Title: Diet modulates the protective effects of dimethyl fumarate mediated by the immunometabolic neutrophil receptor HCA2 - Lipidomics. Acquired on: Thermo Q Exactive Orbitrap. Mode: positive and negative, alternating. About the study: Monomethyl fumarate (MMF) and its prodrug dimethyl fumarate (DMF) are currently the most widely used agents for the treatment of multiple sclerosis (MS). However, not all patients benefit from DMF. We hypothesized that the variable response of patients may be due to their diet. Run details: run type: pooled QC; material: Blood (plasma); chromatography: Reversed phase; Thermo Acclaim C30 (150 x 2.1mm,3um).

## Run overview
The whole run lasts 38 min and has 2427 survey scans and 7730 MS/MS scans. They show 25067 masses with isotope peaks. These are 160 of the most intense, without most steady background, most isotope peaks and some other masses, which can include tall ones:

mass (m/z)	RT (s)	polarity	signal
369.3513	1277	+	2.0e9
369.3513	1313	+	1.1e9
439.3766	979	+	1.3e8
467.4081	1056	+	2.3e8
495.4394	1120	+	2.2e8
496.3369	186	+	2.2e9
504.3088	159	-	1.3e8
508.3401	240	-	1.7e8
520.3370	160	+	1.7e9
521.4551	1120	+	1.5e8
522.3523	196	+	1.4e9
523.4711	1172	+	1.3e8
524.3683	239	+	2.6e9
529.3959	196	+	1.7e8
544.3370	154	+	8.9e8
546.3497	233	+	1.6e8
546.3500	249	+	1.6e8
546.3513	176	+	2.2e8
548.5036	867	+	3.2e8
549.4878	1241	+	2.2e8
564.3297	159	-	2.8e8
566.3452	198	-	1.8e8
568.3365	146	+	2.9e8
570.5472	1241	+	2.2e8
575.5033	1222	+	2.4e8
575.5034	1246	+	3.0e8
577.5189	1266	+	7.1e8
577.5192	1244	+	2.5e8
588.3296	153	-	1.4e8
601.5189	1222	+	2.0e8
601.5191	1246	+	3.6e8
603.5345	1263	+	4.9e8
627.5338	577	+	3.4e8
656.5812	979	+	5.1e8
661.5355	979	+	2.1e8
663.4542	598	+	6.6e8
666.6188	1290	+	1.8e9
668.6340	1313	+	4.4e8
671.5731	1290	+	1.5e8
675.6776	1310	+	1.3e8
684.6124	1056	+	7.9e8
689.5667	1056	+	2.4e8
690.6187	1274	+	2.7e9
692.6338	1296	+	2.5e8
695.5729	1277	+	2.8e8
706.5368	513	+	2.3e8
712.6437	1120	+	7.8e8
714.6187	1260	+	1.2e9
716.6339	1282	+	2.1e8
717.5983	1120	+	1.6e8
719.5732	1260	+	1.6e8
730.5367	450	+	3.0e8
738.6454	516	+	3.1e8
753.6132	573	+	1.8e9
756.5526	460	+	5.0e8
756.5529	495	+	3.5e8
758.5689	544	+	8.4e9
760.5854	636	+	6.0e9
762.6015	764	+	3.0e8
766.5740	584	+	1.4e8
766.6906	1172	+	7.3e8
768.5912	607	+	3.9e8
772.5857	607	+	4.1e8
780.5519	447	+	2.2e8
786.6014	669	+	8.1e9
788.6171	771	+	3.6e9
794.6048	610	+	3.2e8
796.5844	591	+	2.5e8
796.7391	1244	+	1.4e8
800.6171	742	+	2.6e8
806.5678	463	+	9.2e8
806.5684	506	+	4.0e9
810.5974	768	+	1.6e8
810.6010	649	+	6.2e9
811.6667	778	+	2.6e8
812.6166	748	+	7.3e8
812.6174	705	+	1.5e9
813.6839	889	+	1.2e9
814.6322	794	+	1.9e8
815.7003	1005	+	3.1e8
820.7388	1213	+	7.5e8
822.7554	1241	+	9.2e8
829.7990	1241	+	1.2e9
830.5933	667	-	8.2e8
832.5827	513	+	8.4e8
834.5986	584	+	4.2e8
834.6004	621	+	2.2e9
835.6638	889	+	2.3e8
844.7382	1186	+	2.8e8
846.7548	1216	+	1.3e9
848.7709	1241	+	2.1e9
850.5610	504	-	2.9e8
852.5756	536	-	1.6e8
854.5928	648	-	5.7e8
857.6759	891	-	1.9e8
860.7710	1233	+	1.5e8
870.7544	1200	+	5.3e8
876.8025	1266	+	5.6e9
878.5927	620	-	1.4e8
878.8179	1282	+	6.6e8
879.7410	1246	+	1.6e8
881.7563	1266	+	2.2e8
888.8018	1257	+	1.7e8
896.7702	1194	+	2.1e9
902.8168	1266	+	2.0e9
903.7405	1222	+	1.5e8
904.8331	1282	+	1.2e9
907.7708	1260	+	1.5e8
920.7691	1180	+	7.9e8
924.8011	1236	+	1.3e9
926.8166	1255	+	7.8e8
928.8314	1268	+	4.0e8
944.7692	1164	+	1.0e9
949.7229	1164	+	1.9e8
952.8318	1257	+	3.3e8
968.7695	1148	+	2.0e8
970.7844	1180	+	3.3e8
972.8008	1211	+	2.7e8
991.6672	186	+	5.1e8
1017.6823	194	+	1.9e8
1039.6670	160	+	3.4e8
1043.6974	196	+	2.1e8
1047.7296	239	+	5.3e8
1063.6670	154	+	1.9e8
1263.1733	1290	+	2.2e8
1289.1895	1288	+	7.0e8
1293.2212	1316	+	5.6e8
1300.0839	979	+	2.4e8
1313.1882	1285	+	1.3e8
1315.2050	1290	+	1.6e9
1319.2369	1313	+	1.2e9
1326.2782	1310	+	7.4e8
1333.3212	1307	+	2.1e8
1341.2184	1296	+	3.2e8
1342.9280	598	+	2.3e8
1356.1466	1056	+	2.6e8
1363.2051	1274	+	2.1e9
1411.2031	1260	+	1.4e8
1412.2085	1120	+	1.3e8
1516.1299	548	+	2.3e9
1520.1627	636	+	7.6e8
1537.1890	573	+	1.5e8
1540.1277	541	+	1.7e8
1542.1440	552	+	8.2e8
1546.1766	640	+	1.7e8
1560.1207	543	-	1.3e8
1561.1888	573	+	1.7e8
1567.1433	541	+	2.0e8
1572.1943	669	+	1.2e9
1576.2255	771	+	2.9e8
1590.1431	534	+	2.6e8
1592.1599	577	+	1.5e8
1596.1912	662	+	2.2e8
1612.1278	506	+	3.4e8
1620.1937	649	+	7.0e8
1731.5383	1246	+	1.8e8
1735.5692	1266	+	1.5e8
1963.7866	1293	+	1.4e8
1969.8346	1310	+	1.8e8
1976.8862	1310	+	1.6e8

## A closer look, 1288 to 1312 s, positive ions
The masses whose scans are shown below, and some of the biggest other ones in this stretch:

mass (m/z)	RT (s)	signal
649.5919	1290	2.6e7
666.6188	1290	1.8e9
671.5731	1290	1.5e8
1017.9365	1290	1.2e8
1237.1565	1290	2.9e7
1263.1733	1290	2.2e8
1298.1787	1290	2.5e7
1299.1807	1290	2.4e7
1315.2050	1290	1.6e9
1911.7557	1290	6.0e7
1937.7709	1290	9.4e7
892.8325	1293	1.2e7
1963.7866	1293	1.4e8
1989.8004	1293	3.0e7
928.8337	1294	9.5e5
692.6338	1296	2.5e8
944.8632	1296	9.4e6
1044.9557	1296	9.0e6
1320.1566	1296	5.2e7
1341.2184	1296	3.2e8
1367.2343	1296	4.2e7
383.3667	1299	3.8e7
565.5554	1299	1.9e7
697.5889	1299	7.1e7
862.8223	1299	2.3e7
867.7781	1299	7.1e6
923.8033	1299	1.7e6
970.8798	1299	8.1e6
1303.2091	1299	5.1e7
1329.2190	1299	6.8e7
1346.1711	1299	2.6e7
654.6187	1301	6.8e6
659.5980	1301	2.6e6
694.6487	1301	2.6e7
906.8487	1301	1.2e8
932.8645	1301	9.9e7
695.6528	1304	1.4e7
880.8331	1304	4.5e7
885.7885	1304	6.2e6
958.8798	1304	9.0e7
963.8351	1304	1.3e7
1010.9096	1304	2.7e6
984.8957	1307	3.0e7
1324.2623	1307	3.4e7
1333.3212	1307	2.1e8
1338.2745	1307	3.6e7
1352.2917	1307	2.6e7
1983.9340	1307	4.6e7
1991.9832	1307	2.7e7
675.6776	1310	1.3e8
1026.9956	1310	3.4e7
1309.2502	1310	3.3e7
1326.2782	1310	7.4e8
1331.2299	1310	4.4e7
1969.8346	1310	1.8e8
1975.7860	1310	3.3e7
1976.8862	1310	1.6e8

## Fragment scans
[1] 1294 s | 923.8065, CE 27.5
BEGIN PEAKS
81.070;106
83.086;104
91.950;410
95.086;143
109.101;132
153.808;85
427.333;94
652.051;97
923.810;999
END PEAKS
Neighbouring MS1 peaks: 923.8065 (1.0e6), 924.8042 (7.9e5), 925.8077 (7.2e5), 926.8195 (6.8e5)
Ion formula C58H108NaO6+; adduct and structure open. Another ion of the same compound would help confirm this.

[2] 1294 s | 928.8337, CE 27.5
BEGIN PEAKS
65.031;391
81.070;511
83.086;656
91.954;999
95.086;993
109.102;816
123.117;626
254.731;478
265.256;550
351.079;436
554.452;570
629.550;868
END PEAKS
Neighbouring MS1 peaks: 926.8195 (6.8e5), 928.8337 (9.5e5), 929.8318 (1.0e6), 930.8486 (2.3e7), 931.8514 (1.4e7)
Ion formula C59H110NO6+; adduct and structure open. Estimated probability 1.00. Likely class: Glycerolipids.
Assigned peaks: m/z 81.070 C6H9+ | m/z 83.086 C6H11+ | m/z 95.086 C7H11+ | m/z 109.102 C8H13+ | m/z 123.117 C9H15+ | m/z 629.550 C41H73O4+

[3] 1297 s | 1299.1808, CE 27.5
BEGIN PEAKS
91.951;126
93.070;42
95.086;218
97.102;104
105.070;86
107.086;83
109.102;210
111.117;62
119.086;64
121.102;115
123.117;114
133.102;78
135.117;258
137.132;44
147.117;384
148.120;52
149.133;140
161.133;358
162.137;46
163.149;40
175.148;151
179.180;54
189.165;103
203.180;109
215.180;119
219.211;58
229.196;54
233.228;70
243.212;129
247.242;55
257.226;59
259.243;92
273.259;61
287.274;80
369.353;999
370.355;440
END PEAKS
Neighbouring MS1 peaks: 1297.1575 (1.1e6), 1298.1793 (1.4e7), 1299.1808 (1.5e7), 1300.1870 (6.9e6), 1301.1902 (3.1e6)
Small ions: 161.133 C12H17+, 149.133 C11H17+, 147.117 C11H15+, 135.117 C10H15+, 133.102 C10H13+, 123.117 C9H15+, 121.102 C9H13+, 119.086 C9H11+, 111.117 C8H15+, 109.102 C8H13+, 107.086 C8H11+, 105.070 C8H9+, 97.102 C7H13+, 95.086 C7H11+.

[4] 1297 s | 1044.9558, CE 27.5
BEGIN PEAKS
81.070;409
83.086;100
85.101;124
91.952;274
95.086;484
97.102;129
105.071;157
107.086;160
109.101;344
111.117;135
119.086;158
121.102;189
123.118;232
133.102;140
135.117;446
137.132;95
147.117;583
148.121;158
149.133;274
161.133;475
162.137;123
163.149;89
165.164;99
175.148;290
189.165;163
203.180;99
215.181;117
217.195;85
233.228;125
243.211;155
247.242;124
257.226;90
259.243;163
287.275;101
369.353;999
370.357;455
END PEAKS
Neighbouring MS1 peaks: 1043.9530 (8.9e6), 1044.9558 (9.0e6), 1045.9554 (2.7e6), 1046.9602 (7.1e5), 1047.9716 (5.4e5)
Small ions: 165.164 C12H21+, 163.149 C12H19+, 161.133 C12H17+, 149.133 C11H17+, 147.117 C11H15+, 135.117 C10H15+, 133.102 C10H13+, 123.118 C9H15+, 121.102 C9H13+, 119.086 C9H11+, 111.117 C8H15+, 109.101 C8H13+, 107.086 C8H11+, 105.071 C8H9+, 97.102 C7H13+, 95.086 C7H11+, 85.101 C6H13+, 83.086 C6H11+, 81.070 C6H9+.

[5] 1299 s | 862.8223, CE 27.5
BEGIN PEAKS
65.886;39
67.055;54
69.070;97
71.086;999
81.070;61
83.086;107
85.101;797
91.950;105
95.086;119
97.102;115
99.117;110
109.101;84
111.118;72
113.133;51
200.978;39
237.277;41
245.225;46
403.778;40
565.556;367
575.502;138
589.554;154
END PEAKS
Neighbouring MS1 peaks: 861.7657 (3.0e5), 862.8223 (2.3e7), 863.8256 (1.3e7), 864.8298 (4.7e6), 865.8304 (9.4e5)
Tentative composition C55H108NO5+.
Assigned peaks: m/z 67.055 C5H7+ | m/z 69.070 C5H9+ | m/z 71.086 C5H11+ | m/z 81.070 C6H9+ | m/z 83.086 C6H11+ | m/z 85.101 C6H13+ | m/z 95.086 C7H11+ | m/z 97.102 C7H13+ | m/z 99.117 C7H15+ | m/z 109.101 C8H13+ | m/z 111.118 C8H15+ | m/z 113.133 C8H17+ | m/z 245.225 C18H29+ | m/z 565.556 C37H73O3+ | m/z 589.554 C39H73O3+

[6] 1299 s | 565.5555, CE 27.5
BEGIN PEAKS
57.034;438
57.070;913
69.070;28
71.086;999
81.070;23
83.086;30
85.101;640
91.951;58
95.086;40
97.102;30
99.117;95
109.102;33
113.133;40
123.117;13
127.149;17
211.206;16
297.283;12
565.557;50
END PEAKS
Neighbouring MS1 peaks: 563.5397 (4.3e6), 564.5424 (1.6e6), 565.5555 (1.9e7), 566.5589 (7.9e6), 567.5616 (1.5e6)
Elutes with scan 5, which has this ion among its fragments, so it may be a piece broken off in the ion source. Going by this scan only: Level 4: C37H73O3+.
Assigned peaks: m/z 57.034 C3H5O+ | m/z 57.070 C4H9+ | m/z 71.086 C5H11+ | m/z 85.101 C6H13+ | m/z 99.117 C7H15+ | m/z 113.133 C8H17+ | m/z 565.557 C37H73O3+ (precursor)

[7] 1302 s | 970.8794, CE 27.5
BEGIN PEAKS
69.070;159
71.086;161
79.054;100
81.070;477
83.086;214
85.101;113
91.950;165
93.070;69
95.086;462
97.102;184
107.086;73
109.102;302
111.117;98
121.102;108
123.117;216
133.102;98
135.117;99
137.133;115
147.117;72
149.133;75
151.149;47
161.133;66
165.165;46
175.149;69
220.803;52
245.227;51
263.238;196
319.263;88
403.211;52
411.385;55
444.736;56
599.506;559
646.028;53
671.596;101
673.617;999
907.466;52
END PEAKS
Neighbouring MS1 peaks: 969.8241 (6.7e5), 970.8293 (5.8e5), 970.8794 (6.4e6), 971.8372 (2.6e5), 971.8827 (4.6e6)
Level 3: TG 59:4 | C62H112O6 | [M+NH4]+.
Assigned peaks: m/z 69.070 C5H9+ | m/z 71.086 C5H11+ | m/z 79.054 C6H7+ | m/z 81.070 C6H9+ | m/z 83.086 C6H11+ | m/z 85.101 C6H13+ | m/z 93.070 C7H9+ | m/z 95.086 C7H11+ | m/z 97.102 C7H13+ | m/z 107.086 C8H11+ | m/z 109.102 C8H13+ | m/z 111.117 C8H15+ | m/z 121.102 C9H13+ | m/z 123.117 C9H15+ | m/z 133.102 C10H13+ | m/z 135.117 C10H15+ | m/z 137.133 C10H17+ | m/z 147.117 C11H15+ | m/z 149.133 C11H17+ | m/z 151.149 C11H19+ | m/z 161.133 C12H17+ | m/z 165.165 C12H21+ | m/z 175.149 C13H19+ | m/z 245.227 C18H29+ | m/z 263.238 C18H31O+ | m/z 319.263 C21H35O2+ | m/z 411.385 C26H51O3+ | m/z 599.506 C39H67O4+ | m/z 671.596 C44H79O4+ | m/z 673.617 C44H81O4+

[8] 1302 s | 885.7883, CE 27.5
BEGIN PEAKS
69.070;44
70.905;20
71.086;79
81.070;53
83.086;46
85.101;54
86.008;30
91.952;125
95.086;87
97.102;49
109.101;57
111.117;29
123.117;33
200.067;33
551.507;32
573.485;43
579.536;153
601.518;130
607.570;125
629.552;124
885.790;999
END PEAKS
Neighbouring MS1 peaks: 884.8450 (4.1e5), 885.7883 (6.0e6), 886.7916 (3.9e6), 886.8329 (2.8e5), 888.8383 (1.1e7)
Ion C55H106NaO6+, likely [M+Na]+ of C55H106O6; structure open. Estimated probability 0.90. Likely class: Glycerolipids.
Assigned peaks: m/z 69.070 C5H9+ | m/z 71.086 C5H11+ | m/z 81.070 C6H9+ | m/z 83.086 C6H11+ | m/z 85.101 C6H13+ | m/z 95.086 C7H11+ | m/z 97.102 C7H13+ | m/z 109.101 C8H13+ | m/z 111.117 C8H15+ | m/z 123.117 C9H15+ | m/z 573.485 C35H66NaO4+ | m/z 601.518 C37H70NaO4+ | m/z 629.552 C39H74NaO4+ | m/z 885.790 C55H106NaO6+ (precursor)

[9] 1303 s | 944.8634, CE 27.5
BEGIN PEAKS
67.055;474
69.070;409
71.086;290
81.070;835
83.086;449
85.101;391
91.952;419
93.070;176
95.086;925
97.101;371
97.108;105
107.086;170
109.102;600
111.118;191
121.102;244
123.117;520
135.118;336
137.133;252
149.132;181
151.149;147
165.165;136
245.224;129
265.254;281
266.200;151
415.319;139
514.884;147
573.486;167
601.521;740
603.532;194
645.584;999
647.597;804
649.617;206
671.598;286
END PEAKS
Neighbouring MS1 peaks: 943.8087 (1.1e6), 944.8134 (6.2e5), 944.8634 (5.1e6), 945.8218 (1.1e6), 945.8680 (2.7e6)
triacylglycerol; TG 57:3; C60H110O6; [M+NH4]+. Sum composition; the individual chains are not resolved.
Assigned peaks: m/z 67.055 C5H7+ | m/z 69.070 C5H9+ | m/z 71.086 C5H11+ | m/z 81.070 C6H9+ | m/z 83.086 C6H11+ | m/z 85.101 C6H13+ | m/z 93.070 C7H9+ | m/z 95.086 C7H11+ | m/z 97.101 C7H13+ | m/z 107.086 C8H11+ | m/z 109.102 C8H13+ | m/z 111.118 C8H15+ | m/z 121.102 C9H13+ | m/z 123.117 C9H15+ | m/z 135.118 C10H15+ | m/z 137.133 C10H17+ | m/z 149.132 C11H17+ | m/z 151.149 C11H19+ | m/z 165.165 C12H21+ | m/z 265.254 C18H33O+ | m/z 415.319 C27H43O3+ | m/z 573.486 C37H65O4+ | m/z 601.521 C39H69O4+ | m/z 603.532 C39H71O4+ | m/z 645.584 C42H77O4+ | m/z 647.597 C42H79O4+ | m/z 649.617 C42H81O4+ | m/z 671.598 C44H79O4+

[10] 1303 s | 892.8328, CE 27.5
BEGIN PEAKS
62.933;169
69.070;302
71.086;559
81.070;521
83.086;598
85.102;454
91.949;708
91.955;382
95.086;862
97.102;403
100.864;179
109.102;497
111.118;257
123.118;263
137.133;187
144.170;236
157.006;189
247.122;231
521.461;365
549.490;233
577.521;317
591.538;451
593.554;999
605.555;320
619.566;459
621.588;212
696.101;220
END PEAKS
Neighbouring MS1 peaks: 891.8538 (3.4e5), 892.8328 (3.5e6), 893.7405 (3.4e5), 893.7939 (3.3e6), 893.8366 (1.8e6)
Ion formula C56H110NO6+; adduct and structure open. Estimated probability 0.99. Likely class: Glycerolipids.
Assigned peaks: m/z 69.070 C5H9+ | m/z 71.086 C5H11+ | m/z 81.070 C6H9+ | m/z 83.086 C6H11+ | m/z 85.102 C6H13+ | m/z 95.086 C7H11+ | m/z 97.102 C7H13+ | m/z 109.102 C8H13+ | m/z 111.118 C8H15+ | m/z 123.118 C9H15+ | m/z 137.133 C10H17+ | m/z 521.461 C33H61O4+ | m/z 549.490 C35H65O4+ | m/z 577.521 C37H69O4+ | m/z 591.538 C38H71O4+ | m/z 593.554 C38H73O4+ | m/z 605.555 C39H73O4+ | m/z 619.566 C40H75O4+ | m/z 621.588 C40H77O4+

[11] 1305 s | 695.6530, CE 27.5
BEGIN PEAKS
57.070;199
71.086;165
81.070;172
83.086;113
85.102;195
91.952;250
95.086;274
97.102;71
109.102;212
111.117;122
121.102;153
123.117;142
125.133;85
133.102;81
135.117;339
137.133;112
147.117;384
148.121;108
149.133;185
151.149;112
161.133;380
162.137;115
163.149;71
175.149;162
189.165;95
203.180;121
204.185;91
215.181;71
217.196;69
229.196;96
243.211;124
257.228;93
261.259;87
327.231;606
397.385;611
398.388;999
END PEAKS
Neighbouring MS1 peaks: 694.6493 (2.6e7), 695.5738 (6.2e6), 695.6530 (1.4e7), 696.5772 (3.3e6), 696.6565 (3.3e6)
Ion formula C47H84NO2+; adduct and structure open. Estimated probability 0.94. Likely class: Steroids and steroid derivatives. The selected precursor is its M+1 isotope peak.

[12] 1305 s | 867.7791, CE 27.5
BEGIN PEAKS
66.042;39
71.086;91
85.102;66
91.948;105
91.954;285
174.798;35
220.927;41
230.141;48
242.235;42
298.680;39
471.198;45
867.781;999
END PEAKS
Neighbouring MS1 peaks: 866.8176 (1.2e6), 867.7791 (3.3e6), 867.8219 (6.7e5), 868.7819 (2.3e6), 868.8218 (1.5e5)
Ion formula C55H104NaO5+; adduct and structure open. Another ion of the same compound would help confirm this.

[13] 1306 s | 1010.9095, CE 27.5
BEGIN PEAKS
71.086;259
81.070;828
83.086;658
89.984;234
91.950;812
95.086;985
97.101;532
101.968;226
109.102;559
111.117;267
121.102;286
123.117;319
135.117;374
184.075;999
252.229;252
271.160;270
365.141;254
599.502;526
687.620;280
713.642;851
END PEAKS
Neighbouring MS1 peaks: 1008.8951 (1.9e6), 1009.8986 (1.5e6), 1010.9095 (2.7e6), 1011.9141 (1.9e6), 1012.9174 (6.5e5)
Level 4: C65H120NO6+.
Assigned peaks: m/z 71.086 C5H11+ | m/z 81.070 C6H9+ | m/z 83.086 C6H11+ | m/z 95.086 C7H11+ | m/z 97.101 C7H13+ | m/z 109.102 C8H13+ | m/z 111.117 C8H15+ | m/z 121.102 C9H13+ | m/z 123.117 C9H15+ | m/z 135.117 C10H15+ | m/z 599.502 C39H67O4+ | m/z 713.642 C47H85O4+

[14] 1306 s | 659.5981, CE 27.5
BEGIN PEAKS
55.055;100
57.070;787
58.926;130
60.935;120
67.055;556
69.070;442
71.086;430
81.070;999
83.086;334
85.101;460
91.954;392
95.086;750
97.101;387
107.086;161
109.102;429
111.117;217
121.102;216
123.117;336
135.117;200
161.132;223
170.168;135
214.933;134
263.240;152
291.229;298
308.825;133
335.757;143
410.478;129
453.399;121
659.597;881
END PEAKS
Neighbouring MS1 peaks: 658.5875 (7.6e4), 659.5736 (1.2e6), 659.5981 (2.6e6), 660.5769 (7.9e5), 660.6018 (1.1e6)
Ion C43H79O4+, likely [M+H-H2O]+ of C43H80O5; structure open. Estimated probability 0.91. Likely class: Glycerolipids.
Assigned peaks: m/z 55.055 C4H7+ | m/z 57.070 C4H9+ | m/z 67.055 C5H7+ | m/z 69.070 C5H9+ | m/z 71.086 C5H11+ | m/z 81.070 C6H9+ | m/z 83.086 C6H11+ | m/z 85.101 C6H13+ | m/z 95.086 C7H11+ | m/z 97.101 C7H13+ | m/z 107.086 C8H11+ | m/z 109.102 C8H13+ | m/z 111.117 C8H15+ | m/z 121.102 C9H13+ | m/z 123.117 C9H15+ | m/z 135.117 C10H15+ | m/z 161.132 C12H17+ | m/z 263.240 C18H31O+ | m/z 659.597 C43H79O4+ (precursor)

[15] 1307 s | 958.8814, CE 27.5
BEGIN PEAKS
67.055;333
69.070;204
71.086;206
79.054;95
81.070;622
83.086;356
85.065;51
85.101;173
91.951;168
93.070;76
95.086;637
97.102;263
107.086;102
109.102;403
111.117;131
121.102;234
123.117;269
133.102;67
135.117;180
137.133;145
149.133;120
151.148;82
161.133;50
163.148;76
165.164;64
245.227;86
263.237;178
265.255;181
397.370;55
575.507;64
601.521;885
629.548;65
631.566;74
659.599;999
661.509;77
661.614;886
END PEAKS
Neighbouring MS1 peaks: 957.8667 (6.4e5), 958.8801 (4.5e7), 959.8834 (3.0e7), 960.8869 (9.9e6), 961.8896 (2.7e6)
triacylglycerol; TG 58:3; C61H112O6; [M+NH4]+.
Assigned peaks: m/z 67.055 C5H7+ | m/z 69.070 C5H9+ | m/z 71.086 C5H11+ | m/z 79.054 C6H7+ | m/z 81.070 C6H9+ | m/z 83.086 C6H11+ | m/z 85.065 C5H9O+ | m/z 85.101 C6H13+ | m/z 93.070 C7H9+ | m/z 95.086 C7H11+ | m/z 97.102 C7H13+ | m/z 107.086 C8H11+ | m/z 109.102 C8H13+ | m/z 111.117 C8H15+ | m/z 121.102 C9H13+ | m/z 123.117 C9H15+ | m/z 133.102 C10H13+ | m/z 135.117 C10H15+ | m/z 137.133 C10H17+ | m/z 149.133 C11H17+ | m/z 151.148 C11H19+ | m/z 161.133 C12H17+ | m/z 163.148 C12H19+ | m/z 165.164 C12H21+ | m/z 245.227 C18H29+ | m/z 263.237 C18H31O+ | m/z 265.255 C18H33O+ | m/z 397.370 C25H49O3+ | m/z 575.507 C37H67O4+ | m/z 601.521 C39H69O4+ | m/z 629.548 C41H73O4+ | m/z 631.566 C41H75O4+ | m/z 659.599 C43H79O4+ | m/z 661.614 C43H81O4+

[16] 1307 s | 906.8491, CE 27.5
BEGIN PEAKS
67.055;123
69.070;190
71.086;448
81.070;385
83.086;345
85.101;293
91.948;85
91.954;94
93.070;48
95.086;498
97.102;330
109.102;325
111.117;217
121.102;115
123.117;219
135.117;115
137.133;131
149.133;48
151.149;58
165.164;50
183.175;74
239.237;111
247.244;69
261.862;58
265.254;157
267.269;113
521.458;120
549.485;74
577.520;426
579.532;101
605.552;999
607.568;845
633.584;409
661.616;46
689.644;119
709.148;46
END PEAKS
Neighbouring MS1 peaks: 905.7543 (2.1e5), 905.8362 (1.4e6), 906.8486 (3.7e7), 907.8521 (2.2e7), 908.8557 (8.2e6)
Lipid: TG 54:1 (C57H108O6, [M+NH4]+).
Assigned peaks: m/z 67.055 C5H7+ | m/z 69.070 C5H9+ | m/z 71.086 C5H11+ | m/z 81.070 C6H9+ | m/z 83.086 C6H11+ | m/z 85.101 C6H13+ | m/z 93.070 C7H9+ | m/z 95.086 C7H11+ | m/z 97.102 C7H13+ | m/z 109.102 C8H13+ | m/z 111.117 C8H15+ | m/z 121.102 C9H13+ | m/z 123.117 C9H15+ | m/z 135.117 C10H15+ | m/z 137.133 C10H17+ | m/z 149.133 C11H17+ | m/z 151.149 C11H19+ | m/z 165.164 C12H21+ | m/z 183.175 C12H23O+ | m/z 239.237 C16H31O+ | m/z 247.244 C18H31+ | m/z 265.254 C18H33O+ | m/z 267.269 C18H35O+ | m/z 521.458 C33H61O4+ | m/z 577.520 C37H69O4+ | m/z 605.552 C39H73O4+ | m/z 607.568 C39H75O4+ | m/z 633.584 C41H77O4+ | m/z 661.616 C43H81O4+ | m/z 689.644 C45H85O4+

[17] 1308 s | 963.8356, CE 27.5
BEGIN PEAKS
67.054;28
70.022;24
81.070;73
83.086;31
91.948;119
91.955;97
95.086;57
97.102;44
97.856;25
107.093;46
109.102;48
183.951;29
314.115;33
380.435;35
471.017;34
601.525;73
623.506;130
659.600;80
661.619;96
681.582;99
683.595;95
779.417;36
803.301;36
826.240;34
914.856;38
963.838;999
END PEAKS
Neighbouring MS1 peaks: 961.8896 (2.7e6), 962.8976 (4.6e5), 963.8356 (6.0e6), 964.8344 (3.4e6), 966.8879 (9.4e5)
Appears at about the same time as scan 15, and together they fit one molecule, C61H112O6, as [M+NH4]+ there and [M+Na]+ here. The ion is then C61H112NaO6+.
Assigned peaks: m/z 67.054 C5H7+ | m/z 81.070 C6H9+ | m/z 83.086 C6H11+ | m/z 95.086 C7H11+ | m/z 97.102 C7H13+ | m/z 109.102 C8H13+ | m/z 601.525 C39H69O4+ | m/z 623.506 C39H68NaO4+ | m/z 661.619 C43H81O4+ | m/z 963.838 C61H112NaO6+ (precursor)

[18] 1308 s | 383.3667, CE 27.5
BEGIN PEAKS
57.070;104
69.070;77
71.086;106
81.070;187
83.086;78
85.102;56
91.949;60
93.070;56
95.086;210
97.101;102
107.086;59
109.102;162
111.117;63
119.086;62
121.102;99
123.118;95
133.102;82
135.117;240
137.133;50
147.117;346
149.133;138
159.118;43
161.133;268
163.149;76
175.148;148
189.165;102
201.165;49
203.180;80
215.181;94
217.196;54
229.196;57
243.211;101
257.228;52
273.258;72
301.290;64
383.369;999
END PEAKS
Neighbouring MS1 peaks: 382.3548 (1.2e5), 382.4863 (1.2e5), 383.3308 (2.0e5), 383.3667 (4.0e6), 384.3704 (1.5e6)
Ion formula C28H47+; adduct and structure open. Estimated probability 1.00. Likely class: Steroids and steroid derivatives.
Assigned peaks: m/z 57.070 C4H9+ | m/z 69.070 C5H9+ | m/z 71.086 C5H11+ | m/z 81.070 C6H9+ | m/z 83.086 C6H11+ | m/z 85.102 C6H13+ | m/z 93.070 C7H9+ | m/z 95.086 C7H11+ | m/z 97.101 C7H13+ | m/z 107.086 C8H11+ | m/z 109.102 C8H13+ | m/z 111.117 C8H15+ | m/z 119.086 C9H11+ | m/z 121.102 C9H13+ | m/z 123.118 C9H15+ | m/z 133.102 C10H13+ | m/z 135.117 C10H15+ | m/z 137.133 C10H17+ | m/z 147.117 C11H15+ | m/z 149.133 C11H17+ | m/z 159.118 C12H15+ | m/z 161.133 C12H17+ | m/z 163.149 C12H19+ | m/z 175.148 C13H19+ | m/z 189.165 C14H21+ | m/z 201.165 C15H21+ | m/z 203.180 C15H23+ | m/z 215.181 C16H23+ | m/z 217.196 C16H25+ | m/z 229.196 C17H25+ | m/z 243.211 C18H27+ | m/z 257.228 C19H29+ | m/z 273.258 C20H33+ | m/z 301.290 C22H37+ (C6H10 lost) | m/z 383.369 C28H47+ (precursor)
Candidates, with the chance of each: Campesterol, CC(C)C(C)CCC(C)C1CCC2C3CC=C4CC(O)CCC4(C)C3CCC12C as [M+H-H2O]+, p=0.26 | 6alpha-hydroxycampestanol, CC(C)C(C)CCC(C)C1CCC2C3CC(O)C4CC(O)CCC4(C)C3CCC12C as [M+H-2H2O]+, p=0.04 | none of these, p=0.70

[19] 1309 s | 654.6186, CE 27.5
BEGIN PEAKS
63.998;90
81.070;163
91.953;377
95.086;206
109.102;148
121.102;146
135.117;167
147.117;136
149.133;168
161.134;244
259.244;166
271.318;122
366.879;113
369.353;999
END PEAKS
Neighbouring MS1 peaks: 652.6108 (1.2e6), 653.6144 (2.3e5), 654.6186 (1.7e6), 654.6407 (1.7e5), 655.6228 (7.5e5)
Level 3: CE 17:1 | C44H76O2 | [M+NH4]+. The chain is known only by its carbons and double bonds.
Assigned peaks: m/z 81.070 C6H9+ | m/z 95.086 C7H11+ | m/z 109.102 C8H13+ | m/z 121.102 C9H13+ | m/z 135.117 C10H15+ | m/z 147.117 C11H15+ | m/z 149.133 C11H17+ | m/z 161.134 C12H17+ | m/z 259.244 C19H31+ | m/z 369.353 C27H45+

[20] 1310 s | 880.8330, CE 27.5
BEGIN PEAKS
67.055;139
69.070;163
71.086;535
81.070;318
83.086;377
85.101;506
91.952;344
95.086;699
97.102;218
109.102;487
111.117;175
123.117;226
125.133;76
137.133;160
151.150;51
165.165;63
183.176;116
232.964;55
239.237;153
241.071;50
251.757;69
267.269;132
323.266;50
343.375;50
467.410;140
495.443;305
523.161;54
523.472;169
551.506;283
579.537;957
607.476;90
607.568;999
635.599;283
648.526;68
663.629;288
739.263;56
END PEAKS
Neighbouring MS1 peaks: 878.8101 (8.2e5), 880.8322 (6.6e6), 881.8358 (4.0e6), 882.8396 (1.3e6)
Comes out with scan 8, and the two masses fit one molecule, C55H106O6, as [M+Na]+ there and [M+NH4]+ here. [M+NH4]+ of TG 52:0, C55H106O6 (rule-based lipid annotation).
Assigned peaks: m/z 67.055 C5H7+ | m/z 69.070 C5H9+ | m/z 71.086 C5H11+ | m/z 81.070 C6H9+ | m/z 83.086 C6H11+ | m/z 85.101 C6H13+ | m/z 95.086 C7H11+ | m/z 97.102 C7H13+ | m/z 109.102 C8H13+ | m/z 111.117 C8H15+ | m/z 123.117 C9H15+ | m/z 125.133 C9H17+ | m/z 137.133 C10H17+ | m/z 151.150 C11H19+ | m/z 165.165 C12H21+ | m/z 183.176 C12H23O+ | m/z 239.237 C16H31O+ | m/z 267.269 C18H35O+ | m/z 467.410 C29H55O4+ | m/z 495.443 C31H59O4+ | m/z 523.472 C33H63O4+ | m/z 551.506 C35H67O4+ | m/z 579.537 C37H71O4+ | m/z 607.568 C39H75O4+ | m/z 635.599 C41H79O4+ | m/z 663.629 C43H83O4+

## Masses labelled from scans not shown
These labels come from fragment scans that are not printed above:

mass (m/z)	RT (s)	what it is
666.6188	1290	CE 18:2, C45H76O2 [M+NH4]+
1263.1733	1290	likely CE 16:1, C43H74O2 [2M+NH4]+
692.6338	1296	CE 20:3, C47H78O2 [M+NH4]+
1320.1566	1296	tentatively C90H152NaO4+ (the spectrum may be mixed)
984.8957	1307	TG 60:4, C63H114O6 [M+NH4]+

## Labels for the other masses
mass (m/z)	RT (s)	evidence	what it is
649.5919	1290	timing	probably [M+H]+ of the molecule that gives 666.6188 (CE 18:2)
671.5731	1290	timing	probably [M+Na]+ of the molecule that gives 666.6188 (CE 18:2)
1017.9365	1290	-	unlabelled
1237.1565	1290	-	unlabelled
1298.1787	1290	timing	probably [2M+H]+ of the molecule that gives 666.6188 (CE 18:2)
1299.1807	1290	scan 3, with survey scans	probably an isotope peak of 1298.1787
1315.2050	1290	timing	probably [2M+NH4]+ of the molecule that gives 666.6188 (CE 18:2)
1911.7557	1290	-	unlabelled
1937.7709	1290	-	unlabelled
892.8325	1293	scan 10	C56H110NO6+
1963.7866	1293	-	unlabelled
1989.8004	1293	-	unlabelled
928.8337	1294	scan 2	C59H110NO6+
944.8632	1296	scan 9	TG 57:3, C60H110O6 [M+NH4]+
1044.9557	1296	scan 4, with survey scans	probably an isotope peak of 1043.9537
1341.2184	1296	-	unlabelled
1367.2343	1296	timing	probably [2M+NH4]+ of the molecule that gives 692.6338 (CE 20:3)
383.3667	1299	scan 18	C28H47+
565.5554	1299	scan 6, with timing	C37H73O3+, probably an in-source fragment of the molecule that gives 862.8223 (tentatively C55H108NO5+)
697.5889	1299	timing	probably [M+Na]+ of the molecule that gives 692.6338 (CE 20:3)
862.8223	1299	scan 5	tentatively C55H108NO5+
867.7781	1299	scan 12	probably C55H104NaO5+
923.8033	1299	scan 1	probably C58H108NaO6+
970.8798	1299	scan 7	TG 59:4, C62H112O6 [M+NH4]+
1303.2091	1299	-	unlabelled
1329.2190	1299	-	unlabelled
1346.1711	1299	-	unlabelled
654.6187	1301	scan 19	CE 17:1, C44H76O2 [M+NH4]+
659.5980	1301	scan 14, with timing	C43H79O4+, probably an in-source fragment of the molecule that gives 958.8798 (TG 58:3)
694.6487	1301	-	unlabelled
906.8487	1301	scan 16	TG 54:1, C57H108O6 [M+NH4]+
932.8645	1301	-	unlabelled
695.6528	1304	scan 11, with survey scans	probably an isotope peak of 694.6487
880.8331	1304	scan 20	TG 52:0, C55H106O6 [M+NH4]+
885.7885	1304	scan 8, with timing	probably [M+Na]+ of the molecule that gives 880.8331 (TG 52:0)
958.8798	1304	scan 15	TG 58:3, C61H112O6 [M+NH4]+
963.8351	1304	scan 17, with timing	probably [M+Na]+ of the molecule that gives 958.8798 (TG 58:3)
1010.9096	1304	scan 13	C65H120NO6+
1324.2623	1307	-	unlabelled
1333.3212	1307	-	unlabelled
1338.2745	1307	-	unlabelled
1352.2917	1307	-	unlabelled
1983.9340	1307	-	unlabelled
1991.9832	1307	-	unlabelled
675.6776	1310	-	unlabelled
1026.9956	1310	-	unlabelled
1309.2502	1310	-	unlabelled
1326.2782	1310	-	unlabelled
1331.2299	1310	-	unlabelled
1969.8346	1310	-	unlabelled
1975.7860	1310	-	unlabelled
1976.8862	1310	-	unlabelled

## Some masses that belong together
- At 1290 s, 5 masses probably come from one molecule, CE 18:2 (C45H76O2): 666.6188 [M+NH4]+, 649.5919 [M+H]+, 671.5731 [M+Na]+, 1298.1787 [2M+H]+ and 1315.2050 [2M+NH4]+.
- At 1296 s, 3 masses probably come from one molecule, CE 20:3 (C47H78O2): 692.6338 [M+NH4]+, 697.5889 [M+Na]+ and 1367.2343 [2M+NH4]+.
- At 1304 s, 3 masses probably come from one molecule, TG 58:3 (C61H112O6): 958.8798 [M+NH4]+, 963.8351 [M+Na]+ and 659.5980 fragment.
- At 1304 s, 2 masses probably come from one molecule, TG 52:0 (C55H106O6): 880.8331 [M+NH4]+ and 885.7885 [M+Na]+.